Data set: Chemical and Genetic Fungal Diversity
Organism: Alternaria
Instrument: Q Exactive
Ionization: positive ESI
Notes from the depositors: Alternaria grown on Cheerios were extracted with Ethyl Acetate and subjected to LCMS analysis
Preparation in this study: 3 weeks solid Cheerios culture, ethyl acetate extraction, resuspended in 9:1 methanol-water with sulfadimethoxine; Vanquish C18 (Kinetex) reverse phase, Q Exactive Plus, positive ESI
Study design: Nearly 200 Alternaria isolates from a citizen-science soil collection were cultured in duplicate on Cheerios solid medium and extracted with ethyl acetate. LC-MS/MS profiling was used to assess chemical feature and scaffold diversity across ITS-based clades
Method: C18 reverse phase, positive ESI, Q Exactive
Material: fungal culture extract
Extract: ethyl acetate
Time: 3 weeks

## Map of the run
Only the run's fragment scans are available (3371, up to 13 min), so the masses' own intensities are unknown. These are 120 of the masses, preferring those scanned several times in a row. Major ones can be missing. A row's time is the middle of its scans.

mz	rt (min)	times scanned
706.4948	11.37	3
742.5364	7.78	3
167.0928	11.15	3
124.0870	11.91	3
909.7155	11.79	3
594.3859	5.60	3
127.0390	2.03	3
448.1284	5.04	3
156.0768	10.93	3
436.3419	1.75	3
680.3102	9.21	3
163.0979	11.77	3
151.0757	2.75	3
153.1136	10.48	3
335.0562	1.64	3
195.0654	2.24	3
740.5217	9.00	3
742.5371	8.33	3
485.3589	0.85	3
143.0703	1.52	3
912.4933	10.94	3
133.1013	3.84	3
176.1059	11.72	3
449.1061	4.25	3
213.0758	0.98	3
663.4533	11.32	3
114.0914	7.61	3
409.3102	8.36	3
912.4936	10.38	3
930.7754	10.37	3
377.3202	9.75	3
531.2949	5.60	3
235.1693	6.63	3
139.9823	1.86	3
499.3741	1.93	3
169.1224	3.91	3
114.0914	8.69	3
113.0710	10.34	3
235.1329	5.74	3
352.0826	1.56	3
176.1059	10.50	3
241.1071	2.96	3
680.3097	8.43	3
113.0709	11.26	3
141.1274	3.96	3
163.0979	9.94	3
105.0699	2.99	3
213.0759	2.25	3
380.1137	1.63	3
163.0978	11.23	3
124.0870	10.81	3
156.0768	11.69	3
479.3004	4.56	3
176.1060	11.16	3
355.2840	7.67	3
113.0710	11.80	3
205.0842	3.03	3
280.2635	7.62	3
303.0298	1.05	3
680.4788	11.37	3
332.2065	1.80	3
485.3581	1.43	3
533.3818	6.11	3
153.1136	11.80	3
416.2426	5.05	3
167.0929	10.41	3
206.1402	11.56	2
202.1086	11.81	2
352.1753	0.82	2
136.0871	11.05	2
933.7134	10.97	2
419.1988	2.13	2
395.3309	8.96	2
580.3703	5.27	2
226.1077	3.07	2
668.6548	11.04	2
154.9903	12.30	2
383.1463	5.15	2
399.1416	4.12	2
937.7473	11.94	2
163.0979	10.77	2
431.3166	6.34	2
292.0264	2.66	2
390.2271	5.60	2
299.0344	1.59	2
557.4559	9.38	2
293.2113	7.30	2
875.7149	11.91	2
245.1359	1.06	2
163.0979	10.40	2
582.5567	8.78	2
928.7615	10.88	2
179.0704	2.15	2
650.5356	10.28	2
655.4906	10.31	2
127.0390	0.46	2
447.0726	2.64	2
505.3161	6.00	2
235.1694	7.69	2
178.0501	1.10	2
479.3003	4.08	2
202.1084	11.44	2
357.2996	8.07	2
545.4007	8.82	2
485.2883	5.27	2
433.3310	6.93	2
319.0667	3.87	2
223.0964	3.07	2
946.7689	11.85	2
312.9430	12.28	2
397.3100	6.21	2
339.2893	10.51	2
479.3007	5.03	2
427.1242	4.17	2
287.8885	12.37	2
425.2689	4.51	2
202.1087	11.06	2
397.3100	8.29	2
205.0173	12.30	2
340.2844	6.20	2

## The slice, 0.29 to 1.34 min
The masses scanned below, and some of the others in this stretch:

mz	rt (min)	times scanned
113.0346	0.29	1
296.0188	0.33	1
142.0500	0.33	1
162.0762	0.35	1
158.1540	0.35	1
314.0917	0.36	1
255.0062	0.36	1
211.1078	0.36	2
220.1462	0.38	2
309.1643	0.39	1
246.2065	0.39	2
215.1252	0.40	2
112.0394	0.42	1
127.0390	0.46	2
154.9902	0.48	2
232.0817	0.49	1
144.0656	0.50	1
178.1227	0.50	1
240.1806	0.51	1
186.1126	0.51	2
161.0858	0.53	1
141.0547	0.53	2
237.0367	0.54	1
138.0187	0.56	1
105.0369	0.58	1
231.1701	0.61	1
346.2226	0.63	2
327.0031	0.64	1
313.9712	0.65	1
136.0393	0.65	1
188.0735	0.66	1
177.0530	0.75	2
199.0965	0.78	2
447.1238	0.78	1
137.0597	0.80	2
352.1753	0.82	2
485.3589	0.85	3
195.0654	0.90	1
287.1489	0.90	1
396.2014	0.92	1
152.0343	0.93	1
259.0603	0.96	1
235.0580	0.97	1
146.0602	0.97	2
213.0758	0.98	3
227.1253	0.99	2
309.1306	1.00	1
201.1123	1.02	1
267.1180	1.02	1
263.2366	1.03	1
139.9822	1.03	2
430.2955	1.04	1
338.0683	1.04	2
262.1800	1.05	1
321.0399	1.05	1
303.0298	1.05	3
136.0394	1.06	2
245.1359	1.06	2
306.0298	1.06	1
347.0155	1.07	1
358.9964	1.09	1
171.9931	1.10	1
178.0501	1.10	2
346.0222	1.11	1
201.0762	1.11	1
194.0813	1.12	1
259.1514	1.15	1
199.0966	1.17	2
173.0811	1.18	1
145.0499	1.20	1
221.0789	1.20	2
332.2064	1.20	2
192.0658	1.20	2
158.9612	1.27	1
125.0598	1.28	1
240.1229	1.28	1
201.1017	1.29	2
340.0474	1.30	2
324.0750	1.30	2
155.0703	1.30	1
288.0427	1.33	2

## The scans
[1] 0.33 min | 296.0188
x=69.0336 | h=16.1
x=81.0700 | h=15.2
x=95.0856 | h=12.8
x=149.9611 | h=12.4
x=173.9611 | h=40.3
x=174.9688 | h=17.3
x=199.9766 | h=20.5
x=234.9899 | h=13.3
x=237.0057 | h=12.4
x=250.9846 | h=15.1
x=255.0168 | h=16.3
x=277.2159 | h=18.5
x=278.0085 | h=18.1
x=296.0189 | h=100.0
Losses from the precursor: H2O to 278.0085, C6H10O4 to 149.9611. Fragments with one fitting formula: 95.0856 C7H11+, 81.0700 C6H9+, 69.0336 C4H5O+. No confident formula. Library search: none.

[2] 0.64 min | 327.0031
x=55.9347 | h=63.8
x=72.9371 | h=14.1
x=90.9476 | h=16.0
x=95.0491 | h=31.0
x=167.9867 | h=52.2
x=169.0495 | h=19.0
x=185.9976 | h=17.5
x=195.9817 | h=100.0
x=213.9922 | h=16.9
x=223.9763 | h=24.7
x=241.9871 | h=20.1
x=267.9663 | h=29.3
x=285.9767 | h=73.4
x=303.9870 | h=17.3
Likely inorganic or metal-containing ion. (p = 0.80)

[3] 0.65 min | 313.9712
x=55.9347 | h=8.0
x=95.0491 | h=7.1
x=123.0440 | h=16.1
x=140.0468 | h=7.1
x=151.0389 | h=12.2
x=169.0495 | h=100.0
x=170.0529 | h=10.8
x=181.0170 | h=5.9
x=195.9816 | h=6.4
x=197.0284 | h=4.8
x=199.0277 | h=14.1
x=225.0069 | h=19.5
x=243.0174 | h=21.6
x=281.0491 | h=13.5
Fragments with one fitting formula: 95.0491 C6H7O+. No confident formula. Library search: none.

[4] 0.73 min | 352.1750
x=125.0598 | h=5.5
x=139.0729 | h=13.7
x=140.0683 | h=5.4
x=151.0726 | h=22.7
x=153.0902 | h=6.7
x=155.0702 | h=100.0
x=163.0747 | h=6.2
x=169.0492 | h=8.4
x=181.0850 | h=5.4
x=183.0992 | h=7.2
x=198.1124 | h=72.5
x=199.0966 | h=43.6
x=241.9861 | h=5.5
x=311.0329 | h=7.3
Tentative composition C18H26NO6+. (p = 0.76).
Assigned peaks:
199.0966 = C10H15O4+
198.1124 = C10H16NO3+
181.0850 = C10H13O3+
169.0492 = C8H9O4+
163.0747 = C10H11O2+
155.0702 = C8H11O3+
153.0902 = C9H13O2+
125.0598 = C7H9O2+

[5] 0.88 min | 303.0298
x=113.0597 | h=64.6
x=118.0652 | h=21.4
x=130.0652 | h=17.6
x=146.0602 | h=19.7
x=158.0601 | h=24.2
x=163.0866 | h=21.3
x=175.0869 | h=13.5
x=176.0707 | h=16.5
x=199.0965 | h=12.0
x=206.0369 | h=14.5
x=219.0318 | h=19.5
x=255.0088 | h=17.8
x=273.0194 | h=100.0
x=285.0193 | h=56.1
Ion C12H13Cl2N2O3+, likely [M+H]+ of C12H12Cl2N2O3; structure open. (p = 0.89).
Assigned peaks:
285.0193 = C12H11Cl2N2O2+ loss of H2O
273.0194 = C11H11Cl2N2O2+ loss of CH2O
255.0088 = C11H9Cl2N2O+ loss of CH4O2
219.0318 = C11H8ClN2O+
206.0369 = C11H9ClNO+ loss of CH4ClNO2
176.0707 = C10H10NO2+
175.0869 = C10H11N2O+
163.0866 = C9H11N2O+
158.0601 = C10H8NO+
146.0602 = C9H8NO+
130.0652 = C9H8N+
118.0652 = C8H8N+
113.0597 = C6H9O2+

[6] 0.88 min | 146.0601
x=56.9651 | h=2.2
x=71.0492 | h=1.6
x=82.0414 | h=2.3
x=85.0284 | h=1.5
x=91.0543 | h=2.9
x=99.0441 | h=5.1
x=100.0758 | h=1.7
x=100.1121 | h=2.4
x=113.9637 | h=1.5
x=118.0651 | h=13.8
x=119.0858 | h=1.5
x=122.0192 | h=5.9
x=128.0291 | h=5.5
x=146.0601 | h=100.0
Ion formula C9H8NO+; adduct and structure open.

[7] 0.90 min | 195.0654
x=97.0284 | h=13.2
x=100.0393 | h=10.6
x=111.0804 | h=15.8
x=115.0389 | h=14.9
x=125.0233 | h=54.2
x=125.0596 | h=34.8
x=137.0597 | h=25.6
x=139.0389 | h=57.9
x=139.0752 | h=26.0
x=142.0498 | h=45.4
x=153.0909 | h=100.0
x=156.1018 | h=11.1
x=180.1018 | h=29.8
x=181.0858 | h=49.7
Ion C10H11O4+, likely [M+H]+ of C10H10O4; structure open. Much of the strong signal is not assigned to this ion.

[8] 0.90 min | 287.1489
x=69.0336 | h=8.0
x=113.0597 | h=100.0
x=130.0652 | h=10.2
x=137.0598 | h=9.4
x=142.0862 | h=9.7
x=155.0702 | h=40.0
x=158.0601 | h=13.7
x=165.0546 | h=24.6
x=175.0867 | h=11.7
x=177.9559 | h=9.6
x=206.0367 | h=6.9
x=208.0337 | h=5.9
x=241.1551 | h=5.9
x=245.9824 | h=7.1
Tentatively C=C(C)C(=O)OCCOCCOCCOC(=O)C(=C)C (C14H22O6, [M+H]+). (p = 0.65).
Structure candidates for C14H22O6 [M+H]+, most likely first:
65% C=C(C)C(=O)OCCOCCOCCOC(=O)C(=C)C
35% not listed
Assigned peaks:
155.0702 = C8H11O3+
137.0598 = C8H9O2+
113.0597 = C6H9O2+
69.0336 = C4H5O+

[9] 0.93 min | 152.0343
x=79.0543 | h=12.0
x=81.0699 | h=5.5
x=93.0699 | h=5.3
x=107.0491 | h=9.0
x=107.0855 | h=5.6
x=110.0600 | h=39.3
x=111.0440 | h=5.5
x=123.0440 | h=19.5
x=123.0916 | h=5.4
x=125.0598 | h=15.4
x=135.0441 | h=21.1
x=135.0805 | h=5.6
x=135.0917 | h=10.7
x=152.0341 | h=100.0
No confident formula. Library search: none.

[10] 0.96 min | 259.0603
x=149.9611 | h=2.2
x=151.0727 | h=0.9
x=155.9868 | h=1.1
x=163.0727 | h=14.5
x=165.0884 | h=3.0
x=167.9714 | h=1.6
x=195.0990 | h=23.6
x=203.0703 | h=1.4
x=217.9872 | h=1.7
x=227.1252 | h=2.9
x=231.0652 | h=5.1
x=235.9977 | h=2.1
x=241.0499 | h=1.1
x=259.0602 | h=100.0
Ion formula C14H11O5+; adduct and structure open. This scan alone may not settle the call.

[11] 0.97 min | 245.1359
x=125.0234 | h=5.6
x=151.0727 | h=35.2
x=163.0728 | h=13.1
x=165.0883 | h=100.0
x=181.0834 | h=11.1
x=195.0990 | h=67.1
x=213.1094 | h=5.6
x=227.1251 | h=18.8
Tentative composition C8H17N6O3+. (p = 0.70).
Assigned peaks:
227.1251 = C8H15N6O2+ loss of H2O
213.1094 = C7H13N6O2+ loss of CH4O
195.0990 = C7H11N6O+
181.0834 = C6H9N6O+
165.0883 = C6H9N6+
163.0728 = C6H7N6+

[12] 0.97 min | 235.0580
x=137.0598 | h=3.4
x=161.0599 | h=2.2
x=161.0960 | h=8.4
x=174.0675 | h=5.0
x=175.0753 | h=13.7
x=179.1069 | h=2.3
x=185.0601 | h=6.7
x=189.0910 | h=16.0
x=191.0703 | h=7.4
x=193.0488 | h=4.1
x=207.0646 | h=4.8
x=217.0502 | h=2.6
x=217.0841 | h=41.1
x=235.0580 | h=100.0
Tentative composition C10H12NaO5+. Another ion of the same compound would help confirm this.

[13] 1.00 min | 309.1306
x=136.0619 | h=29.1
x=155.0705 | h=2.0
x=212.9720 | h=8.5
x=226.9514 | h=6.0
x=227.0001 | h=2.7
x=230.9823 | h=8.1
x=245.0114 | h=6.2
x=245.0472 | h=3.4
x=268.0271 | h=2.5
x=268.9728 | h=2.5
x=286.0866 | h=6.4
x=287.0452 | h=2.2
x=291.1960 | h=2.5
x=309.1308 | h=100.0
Tentative composition C14H22NaO6+. Another ion of the same compound would help confirm this.

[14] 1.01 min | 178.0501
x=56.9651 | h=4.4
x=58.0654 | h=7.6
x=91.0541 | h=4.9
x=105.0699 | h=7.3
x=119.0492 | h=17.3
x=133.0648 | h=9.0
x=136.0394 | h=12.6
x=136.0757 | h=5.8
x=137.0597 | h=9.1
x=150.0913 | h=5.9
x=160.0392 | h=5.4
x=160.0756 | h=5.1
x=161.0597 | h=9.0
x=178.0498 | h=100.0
Ion formula C9H8NO3+; adduct and structure open. This scan alone may not settle the call.

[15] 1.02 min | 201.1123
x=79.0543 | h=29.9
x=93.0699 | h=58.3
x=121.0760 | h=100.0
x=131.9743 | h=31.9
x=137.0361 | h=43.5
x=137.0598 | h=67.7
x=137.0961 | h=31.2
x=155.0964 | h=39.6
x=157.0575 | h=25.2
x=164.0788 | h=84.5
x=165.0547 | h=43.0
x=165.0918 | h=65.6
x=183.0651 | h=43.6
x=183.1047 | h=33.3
Ion C10H17O4+, likely [M+H]+ of C10H16O4; structure open.

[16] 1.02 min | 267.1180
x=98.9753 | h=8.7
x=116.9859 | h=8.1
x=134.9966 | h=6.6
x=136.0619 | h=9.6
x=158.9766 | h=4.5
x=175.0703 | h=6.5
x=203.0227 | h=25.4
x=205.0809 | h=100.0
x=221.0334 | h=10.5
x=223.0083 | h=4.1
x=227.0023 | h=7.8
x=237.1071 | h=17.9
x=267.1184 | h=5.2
Ion C8H16N6NaO3+, likely [M+Na]+ of C8H16N6O3; structure open. This scan alone may not settle the call. (p = 0.73).
Structure candidates for C8H16N6O3 [M+Na]+, most likely first:
34% COCN(COC)c1nc(N)nc(NCO)n1
7% COCNc1nc(NCO)nc(NCOC)n1
4% COCNc1nc(N)nc(N(CO)COC)n1
55% not listed
Assigned peaks:
267.1184 = C8H16N6NaO3+ (precursor)
237.1071 = C7H14N6NaO2+ loss of CH2O
205.0809 = C6H10N6NaO+ loss of C2H6O2
136.0619 = C5H6N5+

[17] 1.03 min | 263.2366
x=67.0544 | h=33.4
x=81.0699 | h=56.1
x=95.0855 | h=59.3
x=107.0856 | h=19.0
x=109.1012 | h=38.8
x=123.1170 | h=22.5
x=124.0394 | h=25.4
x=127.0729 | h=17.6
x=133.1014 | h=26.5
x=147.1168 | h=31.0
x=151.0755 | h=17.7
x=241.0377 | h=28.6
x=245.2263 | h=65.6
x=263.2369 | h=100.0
Losses from the precursor: H2O to 245.2263. Fragments with one fitting formula: 147.1168 C11H15+, 133.1014 C10H13+, 123.1170 C9H15+, 109.1012 C8H13+, 107.0856 C8H11+, 95.0855 C7H11+, 81.0699 C6H9+, 67.0544 C5H7+. No confident formula. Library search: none.

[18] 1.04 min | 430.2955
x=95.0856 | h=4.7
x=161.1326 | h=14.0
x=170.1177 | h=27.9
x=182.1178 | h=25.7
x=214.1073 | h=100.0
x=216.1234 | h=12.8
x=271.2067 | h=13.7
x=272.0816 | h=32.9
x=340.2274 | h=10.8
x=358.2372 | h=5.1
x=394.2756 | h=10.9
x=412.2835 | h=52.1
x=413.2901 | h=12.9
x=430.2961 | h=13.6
Tentatively CCC(C)c1c(O)c(C(=O)C2C3C(C)CC(C)CC3C=CC2C2(C)OC2C)c(O)n1C (C26H39NO4, [M+H]+). (p = 0.54).
Structure candidates for C26H39NO4 [M+H]+, most likely first:
54% CCC(C)c1c(O)c(C(=O)C2C3C(C)CC(C)CC3C=CC2C2(C)OC2C)c(O)n1C
9% CC(C)CC1C(=O)C(=C(O)C2C3C(C)CC(C)CC3C=CC2C2(C)OC2C)C(=O)N1C
5% CC1=CC2CC(C)CC(C)C2C(C(=O)C2=C(O)C(C(C)C)N(C)C2=O)C1C1(C)OC1C
4% Trichobotrysin A, CCC(C)C1C(=O)C(=C(O)C2C3C(C)CCCC3C=C(C)C2C2(C)OC2C)C(=O)N1C
28% not listed
Assigned peaks:
430.2961 = C26H40NO4+ (precursor)
412.2835 = C26H38NO3+ loss of H2O
358.2372 = C22H32NO3+ loss of C4H8O
340.2274 = C22H30NO2+ loss of C4H10O2
271.2067 = C19H27O+
216.1234 = C10H18NO4+
214.1073 = C10H16NO4+
182.1178 = C10H16NO2+
170.1177 = C9H16NO2+
161.1326 = C12H17+
95.0856 = C7H11+

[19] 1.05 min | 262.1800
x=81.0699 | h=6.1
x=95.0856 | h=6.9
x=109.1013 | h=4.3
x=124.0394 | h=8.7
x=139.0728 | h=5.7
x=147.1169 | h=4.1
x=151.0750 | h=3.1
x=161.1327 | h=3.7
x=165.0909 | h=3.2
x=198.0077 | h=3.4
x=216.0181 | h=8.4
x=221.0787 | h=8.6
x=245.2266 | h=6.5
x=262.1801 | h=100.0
Tentative composition C16H24NO2+. (p = 0.81).
Assigned peaks:
262.1801 = C16H24NO2+ (precursor)
165.0909 = C10H13O2+ loss of C6H11N
161.1327 = C12H17+
151.0750 = C9H11O2+
147.1169 = C11H15+
124.0394 = C6H6NO2+
109.1013 = C8H13+
95.0856 = C7H11+
81.0699 = C6H9+

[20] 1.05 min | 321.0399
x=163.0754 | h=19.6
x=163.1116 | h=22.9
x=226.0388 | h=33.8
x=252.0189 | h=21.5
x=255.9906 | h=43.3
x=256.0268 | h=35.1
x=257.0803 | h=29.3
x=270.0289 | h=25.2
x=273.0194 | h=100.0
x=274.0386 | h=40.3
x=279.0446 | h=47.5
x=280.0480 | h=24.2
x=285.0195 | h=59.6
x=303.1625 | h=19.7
[M+H]+ of C12H14Cl2N2O4; a weak lead is NC(=O)c1ccc(C(O)C(CO)NC(=O)C(Cl)Cl)cc1 or something close to it.

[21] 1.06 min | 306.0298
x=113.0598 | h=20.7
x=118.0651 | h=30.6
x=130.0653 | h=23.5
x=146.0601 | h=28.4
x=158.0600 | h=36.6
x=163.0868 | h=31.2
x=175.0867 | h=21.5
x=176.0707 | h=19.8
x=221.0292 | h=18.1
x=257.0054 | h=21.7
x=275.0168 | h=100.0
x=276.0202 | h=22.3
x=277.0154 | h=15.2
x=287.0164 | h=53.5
Fragments with one fitting formula: 118.0651 C8H8N+, 113.0598 C6H9O2+. No confident formula. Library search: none.

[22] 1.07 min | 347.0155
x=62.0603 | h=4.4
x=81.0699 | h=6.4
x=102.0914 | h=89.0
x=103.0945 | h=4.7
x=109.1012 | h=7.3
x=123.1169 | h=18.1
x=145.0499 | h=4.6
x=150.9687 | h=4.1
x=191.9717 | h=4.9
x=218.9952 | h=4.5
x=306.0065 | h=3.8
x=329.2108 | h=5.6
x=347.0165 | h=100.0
Fragments with one fitting formula: 145.0499 C6H9O4+, 123.1169 C9H15+, 109.1012 C8H13+, 102.0914 C5H12NO+, 81.0699 C6H9+. Formula candidates: C13H17BrClN2O2+ 0.08. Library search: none.

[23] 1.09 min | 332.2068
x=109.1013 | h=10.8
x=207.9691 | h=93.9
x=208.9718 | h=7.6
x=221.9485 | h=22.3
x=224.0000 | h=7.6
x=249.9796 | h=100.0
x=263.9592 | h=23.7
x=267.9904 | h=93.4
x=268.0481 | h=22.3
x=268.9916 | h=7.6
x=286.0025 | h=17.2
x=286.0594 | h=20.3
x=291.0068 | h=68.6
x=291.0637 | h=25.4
Ion formula C16H30NO6+; adduct and structure open. This scan alone may not settle the call. Much of the strong signal is not assigned to this ion.

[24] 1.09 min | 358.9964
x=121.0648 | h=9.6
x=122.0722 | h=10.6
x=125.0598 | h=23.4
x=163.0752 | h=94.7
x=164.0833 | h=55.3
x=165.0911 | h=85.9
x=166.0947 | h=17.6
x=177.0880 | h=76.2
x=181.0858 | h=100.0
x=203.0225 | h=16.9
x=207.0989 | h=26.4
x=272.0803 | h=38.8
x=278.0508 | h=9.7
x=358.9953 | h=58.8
Comes out with scan 20, and the two masses fit one molecule, C12H14Cl2N2O4, as [M+H]+ there and [M+K]+ here. That would make the ion C12H14Cl2KN2O4+.
Assigned peaks:
358.9953 = C12H14Cl2KN2O4+ (precursor)
181.0858 = C10H13O3+
177.0880 = C6H13N2O4+
165.0911 = C10H13O2+
164.0833 = C10H12O2+•
163.0752 = C10H11O2+
125.0598 = C7H9O2+
121.0648 = C8H9O+

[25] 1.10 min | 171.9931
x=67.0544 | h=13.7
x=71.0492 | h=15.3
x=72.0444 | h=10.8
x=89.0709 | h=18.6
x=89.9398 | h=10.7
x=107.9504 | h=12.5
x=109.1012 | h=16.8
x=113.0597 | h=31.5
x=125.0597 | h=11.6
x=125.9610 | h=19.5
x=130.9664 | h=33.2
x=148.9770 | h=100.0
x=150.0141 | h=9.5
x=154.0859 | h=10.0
Likely iron adduct ion: FeC4H8N2O2+. This scan alone may not settle the call. (p = 0.69)

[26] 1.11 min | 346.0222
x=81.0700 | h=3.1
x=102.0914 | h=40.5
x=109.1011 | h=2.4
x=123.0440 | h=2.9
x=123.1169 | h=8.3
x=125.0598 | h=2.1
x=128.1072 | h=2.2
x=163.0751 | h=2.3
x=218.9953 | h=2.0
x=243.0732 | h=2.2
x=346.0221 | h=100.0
Fragments with one fitting formula: 128.1072 C7H14NO+, 125.0598 C7H9O2+, 123.1169 C9H15+, 123.0440 C7H7O2+, 109.1011 C8H13+, 102.0914 C5H12NO+, 81.0700 C6H9+. No confident formula. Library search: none.

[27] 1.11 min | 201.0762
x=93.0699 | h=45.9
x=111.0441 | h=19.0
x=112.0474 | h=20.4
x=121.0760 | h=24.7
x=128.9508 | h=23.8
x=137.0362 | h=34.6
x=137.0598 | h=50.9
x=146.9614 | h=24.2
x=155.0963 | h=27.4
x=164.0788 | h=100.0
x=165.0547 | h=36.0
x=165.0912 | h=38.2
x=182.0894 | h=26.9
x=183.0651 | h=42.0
Ion formula C9H13O5+; adduct and structure open. This scan alone may not settle the call.

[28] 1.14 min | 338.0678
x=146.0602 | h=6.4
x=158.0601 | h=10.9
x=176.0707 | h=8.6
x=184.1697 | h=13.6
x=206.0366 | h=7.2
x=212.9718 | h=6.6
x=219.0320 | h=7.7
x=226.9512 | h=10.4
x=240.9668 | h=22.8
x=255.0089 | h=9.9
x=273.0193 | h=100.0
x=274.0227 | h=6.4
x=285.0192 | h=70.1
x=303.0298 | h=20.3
Ion C12H18Cl2N3O4+, likely [M+NH4]+ of C12H14Cl2N2O4; structure open. (p = 0.86). Likely class: Benzene and substituted derivatives.
Structure candidates for C12H14Cl2N2O4 [M+NH4]+, most likely first:
18% NC(=O)c1ccc(C(O)C(CO)NC(=O)C(Cl)Cl)cc1
12% O=CNc1ccc(C(O)C(CO)NC(=O)C(Cl)Cl)cc1 (in silico)
70% not listed
Assigned peaks:
303.0298 = C12H13Cl2N2O3+ loss of H2O + NH3
285.0192 = C12H11Cl2N2O2+ loss of 2 H2O + NH3
273.0193 = C11H11Cl2N2O2+
255.0089 = C11H9Cl2N2O+
219.0320 = C11H8ClN2O+
212.9718 = C6H7Cl2O4+
206.0366 = C11H9ClNO+
176.0707 = C10H10NO2+
158.0601 = C10H8NO+
146.0602 = C9H8NO+

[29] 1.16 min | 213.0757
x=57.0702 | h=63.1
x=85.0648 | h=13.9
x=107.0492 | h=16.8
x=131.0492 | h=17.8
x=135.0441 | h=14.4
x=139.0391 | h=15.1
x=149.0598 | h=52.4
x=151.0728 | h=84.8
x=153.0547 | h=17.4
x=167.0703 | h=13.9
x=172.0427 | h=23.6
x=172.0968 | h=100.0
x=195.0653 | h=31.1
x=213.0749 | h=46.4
Losses from the precursor: H2O to 195.0653, CH2O2 to 167.0703, C2H4O2 to 153.0547, CH2O2 + H2O to 149.0598. Fragments with one fitting formula: 153.0547 C8H9O3+, 139.0391 C7H7O3+, 107.0492 C7H7O+, 85.0648 C5H9O+, 57.0702 C4H9+. No confident formula. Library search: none.

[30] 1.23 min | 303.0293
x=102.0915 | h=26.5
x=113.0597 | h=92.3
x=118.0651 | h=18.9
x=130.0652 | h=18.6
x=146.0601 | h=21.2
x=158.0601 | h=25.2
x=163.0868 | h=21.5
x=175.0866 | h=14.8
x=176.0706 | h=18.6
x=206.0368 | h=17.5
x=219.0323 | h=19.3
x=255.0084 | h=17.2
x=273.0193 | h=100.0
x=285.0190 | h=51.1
Ion C12H13Cl2N2O3+, likely [M+H]+ of C12H12Cl2N2O3; structure open. (p = 0.90).
Assigned peaks:
285.0190 = C12H11Cl2N2O2+ loss of H2O
273.0193 = C11H11Cl2N2O2+ loss of CH2O
255.0084 = C11H9Cl2N2O+ loss of CH4O2
219.0323 = C11H8ClN2O+
206.0368 = C11H9ClNO+ loss of CH4ClNO2
176.0706 = C10H10NO2+
175.0866 = C10H11N2O+
163.0868 = C9H11N2O+
158.0601 = C10H8NO+
146.0601 = C9H8NO+
130.0652 = C9H8N+
118.0651 = C8H8N+
113.0597 = C6H9O2+

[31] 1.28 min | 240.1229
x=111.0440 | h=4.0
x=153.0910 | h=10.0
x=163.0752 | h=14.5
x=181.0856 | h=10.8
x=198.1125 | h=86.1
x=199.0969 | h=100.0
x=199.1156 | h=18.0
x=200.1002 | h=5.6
Ion formula C12H18NO4+; adduct and structure open. (p = 1.00).
Assigned peaks:
199.0969 = C10H15O4+ loss of C2H3N
198.1125 = C10H16NO3+ loss of C2H2O
181.0856 = C10H13O3+ loss of C2H5NO
163.0752 = C10H11O2+ loss of C2H7NO2
153.0910 = C9H13O2+ loss of C3H5NO2
111.0440 = C6H7O2+

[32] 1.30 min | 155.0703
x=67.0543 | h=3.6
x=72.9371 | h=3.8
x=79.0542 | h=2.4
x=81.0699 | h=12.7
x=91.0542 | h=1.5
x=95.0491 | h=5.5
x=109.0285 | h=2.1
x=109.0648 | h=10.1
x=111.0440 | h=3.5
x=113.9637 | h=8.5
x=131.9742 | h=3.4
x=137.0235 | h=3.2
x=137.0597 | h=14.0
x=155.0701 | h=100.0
Ion C8H11O3+, likely [M+H]+ of C8H10O3; structure open. (p = 0.76).
Assigned peaks:
155.0701 = C8H11O3+ (precursor)
137.0597 = C8H9O2+ loss of H2O
111.0440 = C6H7O2+ loss of C2H4O
109.0648 = C7H9O+ loss of CH2O2
109.0285 = C6H5O2+ loss of C2H6O
95.0491 = C6H7O+ loss of C2H4O2
91.0542 = C7H7+ loss of CH2O2 + H2O
81.0699 = C6H9+ loss of C2H2O3
79.0542 = C6H7+ loss of C2H4O3
67.0543 = C5H7+ loss of C3H4O3

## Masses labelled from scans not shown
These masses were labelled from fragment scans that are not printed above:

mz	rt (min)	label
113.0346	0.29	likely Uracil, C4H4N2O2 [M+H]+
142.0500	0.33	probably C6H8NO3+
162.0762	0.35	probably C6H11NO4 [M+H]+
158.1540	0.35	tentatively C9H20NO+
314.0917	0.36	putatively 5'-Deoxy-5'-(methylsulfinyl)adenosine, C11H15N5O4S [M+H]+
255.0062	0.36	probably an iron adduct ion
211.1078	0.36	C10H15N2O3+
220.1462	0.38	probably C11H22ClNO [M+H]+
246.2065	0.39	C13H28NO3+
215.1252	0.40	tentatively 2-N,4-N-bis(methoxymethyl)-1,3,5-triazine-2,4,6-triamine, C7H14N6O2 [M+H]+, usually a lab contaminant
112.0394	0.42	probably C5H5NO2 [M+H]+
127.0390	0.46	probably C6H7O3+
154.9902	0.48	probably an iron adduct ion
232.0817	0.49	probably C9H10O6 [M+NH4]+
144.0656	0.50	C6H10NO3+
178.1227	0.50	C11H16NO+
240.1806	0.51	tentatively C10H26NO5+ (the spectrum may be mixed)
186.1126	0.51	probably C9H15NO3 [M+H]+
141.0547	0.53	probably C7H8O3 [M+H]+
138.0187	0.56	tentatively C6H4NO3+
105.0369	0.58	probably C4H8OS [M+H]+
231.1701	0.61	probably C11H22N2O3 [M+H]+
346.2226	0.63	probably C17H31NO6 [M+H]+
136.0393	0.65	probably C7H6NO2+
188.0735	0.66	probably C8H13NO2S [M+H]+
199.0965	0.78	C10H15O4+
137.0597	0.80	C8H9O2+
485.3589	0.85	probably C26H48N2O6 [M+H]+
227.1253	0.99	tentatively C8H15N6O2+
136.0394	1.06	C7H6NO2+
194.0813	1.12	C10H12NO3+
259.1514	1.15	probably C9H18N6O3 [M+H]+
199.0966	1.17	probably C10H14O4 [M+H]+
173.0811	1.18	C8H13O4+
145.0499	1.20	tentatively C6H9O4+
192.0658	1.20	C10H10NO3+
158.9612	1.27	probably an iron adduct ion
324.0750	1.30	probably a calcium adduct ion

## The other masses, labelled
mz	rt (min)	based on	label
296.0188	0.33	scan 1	not assigned
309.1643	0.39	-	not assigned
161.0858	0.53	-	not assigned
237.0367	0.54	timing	probably [M+Na]+ of the molecule that gives 232.0817 (C9H10O6)
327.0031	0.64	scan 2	probably an inorganic or metal-containing ion
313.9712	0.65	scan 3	not assigned
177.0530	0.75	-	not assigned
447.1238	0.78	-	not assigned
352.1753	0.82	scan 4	tentatively C18H26NO6+
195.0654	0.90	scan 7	probably C10H10O4 [M+H]+ (the spectrum may be mixed)
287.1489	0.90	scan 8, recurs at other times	tentatively C=C(C)C(=O)OCCOCCOCCOC(=O)C(=C)C, C14H22O6 [M+H]+, usually a lab contaminant (perhaps background, or a peak's tail)
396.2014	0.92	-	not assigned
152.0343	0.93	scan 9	not assigned
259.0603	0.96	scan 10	probably C14H11O5+
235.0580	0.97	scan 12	tentatively C10H12NaO5+
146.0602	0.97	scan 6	probably C9H8NO+
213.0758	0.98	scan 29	not assigned
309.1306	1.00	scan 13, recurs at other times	tentatively C14H22NaO6+ (perhaps background, or a peak's tail)
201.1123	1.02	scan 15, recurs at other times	probably C10H16O4 [M+H]+ (perhaps background, or a peak's tail)
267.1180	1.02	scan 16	probably C8H16N6O3 [M+Na]+
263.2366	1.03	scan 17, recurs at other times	not assigned (perhaps background, or a peak's tail)
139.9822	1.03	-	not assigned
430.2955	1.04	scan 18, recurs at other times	tentatively CCC(C)c1c(O)c(C(=O)C2C3C(C)CC(C)CC3C=CC2C2(C)OC2C)c(O)n1C, C26H39NO4 [M+H]+ (perhaps background, or a peak's tail)
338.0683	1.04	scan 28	probably C12H14Cl2N2O4 [M+NH4]+
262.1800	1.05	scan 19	tentatively C16H24NO2+
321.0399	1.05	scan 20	tentatively NC(=O)c1ccc(C(O)C(CO)NC(=O)C(Cl)Cl)cc1 or an isomer, C12H14Cl2N2O4 [M+H]+
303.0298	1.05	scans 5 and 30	probably C12H12Cl2N2O3 [M+H]+
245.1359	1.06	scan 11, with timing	probably [M+H]+ of the molecule that gives 267.1180 (C8H16N6O3)
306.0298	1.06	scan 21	not assigned
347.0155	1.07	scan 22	not assigned
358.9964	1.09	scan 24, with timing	probably [M+K]+ of the molecule that gives 321.0399 (tentatively NC(=O)c1ccc(C(O)C(CO)NC(=O)C(Cl)Cl)cc1 or an isomer)
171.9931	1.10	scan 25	probably an iron adduct ion
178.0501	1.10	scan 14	probably C9H8NO3+
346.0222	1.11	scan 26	not assigned
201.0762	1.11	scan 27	probably C9H13O5+
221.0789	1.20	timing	probably [M+Na]+ of the molecule that gives 199.0966 (C10H14O4)
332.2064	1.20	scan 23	probably C16H30NO6+ (the spectrum may be mixed)
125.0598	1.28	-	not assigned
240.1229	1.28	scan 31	C12H18NO4+
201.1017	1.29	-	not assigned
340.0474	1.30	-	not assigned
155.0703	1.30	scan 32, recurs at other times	probably C8H10O3 [M+H]+ (perhaps background, or a peak's tail)
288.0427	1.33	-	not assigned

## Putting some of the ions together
- At 0.49 min, 2 masses probably come from one molecule, C9H10O6: 232.0817 [M+NH4]+ and 237.0367 [M+Na]+.
- At 1.02 min, 2 masses probably come from one molecule, C8H16N6O3: 267.1180 [M+Na]+ and 245.1359 [M+H]+.
- At 1.05 min, 2 masses probably come from one molecule, tentatively NC(=O)c1ccc(C(O)C(CO)NC(=O)C(Cl)Cl)cc1 or an isomer (C12H14Cl2N2O4): 321.0399 [M+H]+ and 358.9964 [M+K]+.
- At 1.17 min, 2 masses probably come from one molecule, C10H14O4: 199.0966 [M+H]+ and 221.0789 [M+Na]+.